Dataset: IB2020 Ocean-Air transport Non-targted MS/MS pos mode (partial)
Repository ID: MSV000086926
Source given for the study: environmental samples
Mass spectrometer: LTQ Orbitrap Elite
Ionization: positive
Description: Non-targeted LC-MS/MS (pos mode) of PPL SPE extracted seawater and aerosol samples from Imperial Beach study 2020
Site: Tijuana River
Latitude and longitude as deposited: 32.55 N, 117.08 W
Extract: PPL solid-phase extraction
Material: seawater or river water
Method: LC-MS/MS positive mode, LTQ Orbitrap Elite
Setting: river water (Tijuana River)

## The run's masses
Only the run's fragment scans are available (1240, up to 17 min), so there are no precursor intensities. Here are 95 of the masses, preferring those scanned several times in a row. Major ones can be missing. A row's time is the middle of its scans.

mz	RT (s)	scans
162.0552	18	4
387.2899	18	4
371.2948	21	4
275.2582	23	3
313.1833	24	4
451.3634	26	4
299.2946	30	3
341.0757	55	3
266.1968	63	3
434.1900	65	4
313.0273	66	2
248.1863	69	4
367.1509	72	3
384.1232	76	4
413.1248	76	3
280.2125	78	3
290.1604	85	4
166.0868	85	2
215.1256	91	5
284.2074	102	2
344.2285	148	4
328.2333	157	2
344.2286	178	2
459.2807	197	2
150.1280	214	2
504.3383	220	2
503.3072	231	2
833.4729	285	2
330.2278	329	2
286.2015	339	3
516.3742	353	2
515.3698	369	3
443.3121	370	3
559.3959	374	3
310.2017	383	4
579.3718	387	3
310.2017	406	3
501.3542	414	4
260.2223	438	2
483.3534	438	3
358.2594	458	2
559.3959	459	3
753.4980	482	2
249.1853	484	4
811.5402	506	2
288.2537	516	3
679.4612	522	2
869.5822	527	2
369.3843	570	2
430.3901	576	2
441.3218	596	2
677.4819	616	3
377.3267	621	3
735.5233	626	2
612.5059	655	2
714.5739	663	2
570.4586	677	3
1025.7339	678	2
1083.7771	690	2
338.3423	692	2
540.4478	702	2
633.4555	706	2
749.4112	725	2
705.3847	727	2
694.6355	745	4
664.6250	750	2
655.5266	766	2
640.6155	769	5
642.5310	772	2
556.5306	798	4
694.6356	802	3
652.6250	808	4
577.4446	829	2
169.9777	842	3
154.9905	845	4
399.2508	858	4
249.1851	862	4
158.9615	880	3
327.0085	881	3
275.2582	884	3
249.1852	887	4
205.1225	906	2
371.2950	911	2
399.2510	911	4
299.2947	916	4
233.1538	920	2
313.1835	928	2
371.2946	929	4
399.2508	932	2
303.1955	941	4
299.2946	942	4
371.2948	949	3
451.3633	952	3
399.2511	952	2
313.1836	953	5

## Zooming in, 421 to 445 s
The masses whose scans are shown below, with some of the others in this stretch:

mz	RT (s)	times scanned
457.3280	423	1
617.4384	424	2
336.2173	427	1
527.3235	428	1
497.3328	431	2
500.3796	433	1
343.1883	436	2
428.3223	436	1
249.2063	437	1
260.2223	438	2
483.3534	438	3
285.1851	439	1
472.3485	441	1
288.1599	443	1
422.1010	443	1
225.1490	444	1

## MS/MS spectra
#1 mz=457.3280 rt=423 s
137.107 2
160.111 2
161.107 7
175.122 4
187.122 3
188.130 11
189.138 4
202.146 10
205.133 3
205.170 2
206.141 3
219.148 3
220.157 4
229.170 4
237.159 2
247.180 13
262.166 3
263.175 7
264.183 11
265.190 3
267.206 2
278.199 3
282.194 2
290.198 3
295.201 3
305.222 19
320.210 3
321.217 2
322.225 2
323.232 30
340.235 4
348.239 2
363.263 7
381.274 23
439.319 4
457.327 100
Best ion formula, uncertain: C24H45N2O6+.

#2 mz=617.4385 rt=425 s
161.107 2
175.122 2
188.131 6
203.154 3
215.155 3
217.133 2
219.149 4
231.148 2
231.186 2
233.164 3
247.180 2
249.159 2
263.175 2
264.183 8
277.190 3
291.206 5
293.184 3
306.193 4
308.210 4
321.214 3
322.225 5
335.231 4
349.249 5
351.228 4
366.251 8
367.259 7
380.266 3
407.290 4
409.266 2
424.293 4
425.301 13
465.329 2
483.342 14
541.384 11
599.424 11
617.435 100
Best ion formula, uncertain: C30H63O12+. What was isolated is the M+2 isotope of that ion.

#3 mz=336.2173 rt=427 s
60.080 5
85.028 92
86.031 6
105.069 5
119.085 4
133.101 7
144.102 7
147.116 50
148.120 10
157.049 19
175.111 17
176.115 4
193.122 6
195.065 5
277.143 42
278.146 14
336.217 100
The ion is C19H30NO4+. Likely class: Fatty Acyls.

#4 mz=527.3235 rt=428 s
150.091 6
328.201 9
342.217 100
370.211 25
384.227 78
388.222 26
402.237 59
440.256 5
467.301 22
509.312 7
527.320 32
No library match. Formula candidates: C29H43N4O5+, score 0.79. Precursor loses C2H4O2 to 467.301. Fragments with one fitting formula: 150.091 C9H12NO+.

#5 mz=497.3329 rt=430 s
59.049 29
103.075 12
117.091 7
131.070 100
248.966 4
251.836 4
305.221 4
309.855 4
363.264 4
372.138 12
[M+H]+ of C24H48O10; best candidate, uncertain: CCCCCCCOCCOCCOCCOCCOCCOCCOCCOCCC(=O)O. This ion alone may not settle the call.

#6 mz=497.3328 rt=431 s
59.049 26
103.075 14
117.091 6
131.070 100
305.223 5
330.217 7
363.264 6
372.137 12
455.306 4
C24H49O10+; most likely C24H48O10 as [M+H]+. No structure assigned.
Chance of each structure for C24H48O10 [M+H]+: CC(O)COC(C)COC(C)COC(C)COC(C)COC(C)COC(C)COC(C)C(=O)O (in silico): 18%; CC(O)COC(C)COC(C)COC(C)C(=O)OC(C)COC(C)COC(C)COC(C)CO: 5%; CC(O)COC(C)COC(C)COC(C)COC(C)COC(C)COC(C)COCCC(=O)O: 4%; something else: 73%

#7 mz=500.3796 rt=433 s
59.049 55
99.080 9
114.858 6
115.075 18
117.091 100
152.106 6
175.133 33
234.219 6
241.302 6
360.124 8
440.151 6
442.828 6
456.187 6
[M+NH4]+ of C24H50O9; best candidate, uncertain: PPG (8), CC(O)COC(C)COC(C)COC(C)COC(C)COC(C)COC(C)COC(C)CO. Likely class: Organooxygen compounds.
Chance of each structure for C24H50O9 [M+NH4]+: PPG (8), CC(O)COC(C)COC(C)COC(C)COC(C)COC(C)COC(C)COC(C)CO: 69%; CC(O)COC(C)COC(C)COC(C)COCC(C)OCC(C)OCC(C)OCC(C)O: 6%; something else: 25%

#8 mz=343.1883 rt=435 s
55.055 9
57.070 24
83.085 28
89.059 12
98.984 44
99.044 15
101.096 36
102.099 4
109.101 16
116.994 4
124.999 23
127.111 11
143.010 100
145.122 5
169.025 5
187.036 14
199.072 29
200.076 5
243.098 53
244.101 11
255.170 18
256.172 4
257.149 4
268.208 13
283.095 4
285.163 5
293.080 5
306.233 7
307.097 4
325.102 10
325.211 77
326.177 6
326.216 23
[M+H]+ of C14H31O7P; a weak lead is bis(2-butoxyethyl) 2-hydroxyethyl phosphate, CCCCOCCOP(=O)(OCCO)OCCOCCCC or something close to it. Likely class: Organic phosphoric acids and derivatives.
Chance of each structure for C14H31O7P [M+H]+: bis(2-butoxyethyl) 2-hydroxyethyl phosphate, CCCCOCCOP(=O)(OCCO)OCCOCCCC: 39%; CCCCOCCOCCOP(=O)(O)OCCOCCCC (in silico): 4%; something else: 57%

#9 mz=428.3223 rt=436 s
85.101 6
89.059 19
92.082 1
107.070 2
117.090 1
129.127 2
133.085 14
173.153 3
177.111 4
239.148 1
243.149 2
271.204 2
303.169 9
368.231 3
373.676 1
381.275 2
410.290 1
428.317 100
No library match. No confident formula. Fragments with one fitting formula: 173.153 C10H21O2+, 133.085 C6H13O3+, 107.070 C4H11O3+, 89.059 C4H9O2+, 85.101 C6H13+. Commonly read as 133.085 (polyethylene glycol unit), 89.059 (polyethylene glycol unit), though other structures fit.

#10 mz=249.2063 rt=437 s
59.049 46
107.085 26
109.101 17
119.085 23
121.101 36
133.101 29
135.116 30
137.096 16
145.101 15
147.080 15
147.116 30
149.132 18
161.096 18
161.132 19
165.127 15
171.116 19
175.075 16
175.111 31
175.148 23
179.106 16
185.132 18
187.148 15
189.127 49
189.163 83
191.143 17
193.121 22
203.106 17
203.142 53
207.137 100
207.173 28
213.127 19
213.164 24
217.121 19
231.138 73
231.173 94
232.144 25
Best ion formula, uncertain: C13H29O4+. The call may need more than this one scan.

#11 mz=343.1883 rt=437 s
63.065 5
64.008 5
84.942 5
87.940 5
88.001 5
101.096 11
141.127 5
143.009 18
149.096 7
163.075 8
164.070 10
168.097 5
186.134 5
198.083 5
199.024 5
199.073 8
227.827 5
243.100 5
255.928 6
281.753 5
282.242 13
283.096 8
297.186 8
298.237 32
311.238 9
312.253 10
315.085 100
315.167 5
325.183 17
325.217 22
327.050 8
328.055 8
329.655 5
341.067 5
Best ion formula, uncertain: C14H32O7P+. A better scan would help confirm this.

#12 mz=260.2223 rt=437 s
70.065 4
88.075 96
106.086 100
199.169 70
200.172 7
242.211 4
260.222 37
[M+H]+ of C14H29NO3, probably N,N-bis(2-hydroxyethyl)decanamide, CCCCCCCCCC(=O)N(CCO)CCO.
Chance of each structure for C14H29NO3 [M+H]+: N,N-bis(2-hydroxyethyl)decanamide, CCCCCCCCCC(=O)N(CCO)CCO: 77%; something else: 23%

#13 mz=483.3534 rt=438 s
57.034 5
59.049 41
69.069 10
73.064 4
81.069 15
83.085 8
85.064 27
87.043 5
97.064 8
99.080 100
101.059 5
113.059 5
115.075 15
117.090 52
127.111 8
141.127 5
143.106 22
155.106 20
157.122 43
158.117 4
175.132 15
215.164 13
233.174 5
[M+H]+ of C24H50O9; probably PPG (8), CC(O)COC(C)COC(C)COC(C)COC(C)COC(C)COC(C)COC(C)CO or a near isomer. Likely class: Organooxygen compounds.
Chance of each structure for C24H50O9 [M+H]+: PPG (8), CC(O)COC(C)COC(C)COC(C)COC(C)COC(C)COC(C)COC(C)CO: 18%; something else: 82%

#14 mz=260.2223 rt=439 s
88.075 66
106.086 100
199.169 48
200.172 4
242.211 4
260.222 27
[M+H]+ of C14H29NO3, probably N,N-bis(2-hydroxyethyl)decanamide, CCCCCCCCCC(=O)N(CCO)CCO. Likely class: Fatty Acyls.
Chance of each structure for C14H29NO3 [M+H]+: N,N-bis(2-hydroxyethyl)decanamide, CCCCCCCCCC(=O)N(CCO)CCO: 77%; something else: 23%

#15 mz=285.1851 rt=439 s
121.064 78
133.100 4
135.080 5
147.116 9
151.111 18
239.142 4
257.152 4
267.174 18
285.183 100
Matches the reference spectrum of Androsta-1,4-Dien-3,17-Dione. Formula C19H24O2, ion [M+H]+, structure C1CC2C3CCC4=CC(=O)C=CC4(C)C3CCC2(C)C1=O. Class: Lipids and lipid-like molecules > Steroids and steroid derivatives.

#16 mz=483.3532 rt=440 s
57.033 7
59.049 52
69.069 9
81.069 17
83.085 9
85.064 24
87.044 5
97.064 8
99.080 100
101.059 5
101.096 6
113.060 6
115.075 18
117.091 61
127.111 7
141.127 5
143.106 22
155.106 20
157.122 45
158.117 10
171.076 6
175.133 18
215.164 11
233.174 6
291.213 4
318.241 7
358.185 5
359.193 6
[M+H]+ of C24H50O9; probably PPG (8), CC(O)COC(C)COC(C)COC(C)COC(C)COC(C)COC(C)COC(C)CO or a near isomer. Likely class: Organooxygen compounds.
Chance of each structure for C24H50O9 [M+H]+: PPG (8), CC(O)COC(C)COC(C)COC(C)COC(C)COC(C)COC(C)COC(C)CO: 18%; something else: 82%

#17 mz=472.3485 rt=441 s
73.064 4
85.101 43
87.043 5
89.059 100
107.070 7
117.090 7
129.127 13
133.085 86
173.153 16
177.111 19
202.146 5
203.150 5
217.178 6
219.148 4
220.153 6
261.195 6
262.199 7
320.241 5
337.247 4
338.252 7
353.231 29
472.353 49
[M+NH4]+ of C22H46O9; best candidate, uncertain: CCCCCCOCCOCCOCCOCCOCCOCCOCCOCCO. Likely class: Organooxygen compounds.
Chance of each structure for C22H46O9 [M+NH4]+: CCCCCCOCCOCCOCCOCCOCCOCCOCCOCCO: 57%; CCC(C)CCOCCOCCOCCOCCOCCOCCOCCOCCO: 8%; something else: 35%

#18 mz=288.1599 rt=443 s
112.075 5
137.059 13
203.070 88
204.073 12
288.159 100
The ion is C17H22NO3+.

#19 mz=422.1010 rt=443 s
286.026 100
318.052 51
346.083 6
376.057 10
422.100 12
O-Des[2-aminoethyl]-O-carboxymethyl dehydroamlodipine, C20H20ClNO7, [M+H]+, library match (level 2). SMILES CCOC(=O)c1c(COCC(=O)O)nc(C)c(C(=O)OC)c1-c1ccccc1Cl

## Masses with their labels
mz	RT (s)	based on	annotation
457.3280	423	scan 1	tentatively C24H45N2O6+
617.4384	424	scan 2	perhaps an isotope peak of C30H63O12+
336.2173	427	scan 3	C19H30NO4+
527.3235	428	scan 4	no label
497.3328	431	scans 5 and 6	tentatively CCCCCCCOCCOCCOCCOCCOCCOCCOCCOCCC(=O)O, C24H48O10 [M+H]+, usually a lab contaminant
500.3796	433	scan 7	tentatively PPG (8), C24H50O9 [M+NH4]+, usually a lab contaminant
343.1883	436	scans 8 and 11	tentatively bis(2-butoxyethyl) 2-hydroxyethyl phosphate or an isomer, C14H31O7P [M+H]+, usually a lab contaminant
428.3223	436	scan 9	no label
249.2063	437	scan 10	tentatively C13H29O4+
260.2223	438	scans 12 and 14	likely N,N-bis(2-hydroxyethyl)decanamide, C14H29NO3 [M+H]+, usually a lab contaminant
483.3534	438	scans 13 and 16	likely PPG (8) or an isomer, C24H50O9 [M+H]+, usually a lab contaminant
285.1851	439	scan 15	putatively Androsta-1,4-Dien-3,17-Dione, C19H24O2 [M+H]+
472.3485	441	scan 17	tentatively CCCCCCOCCOCCOCCOCCOCCOCCOCCOCCO, C22H46O9 [M+NH4]+, usually a lab contaminant
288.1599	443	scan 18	C17H22NO3+
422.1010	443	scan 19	putatively O-Des[2-aminoethyl]-O-carboxymethyl dehydroamlodipine, C20H20ClNO7 [M+H]+
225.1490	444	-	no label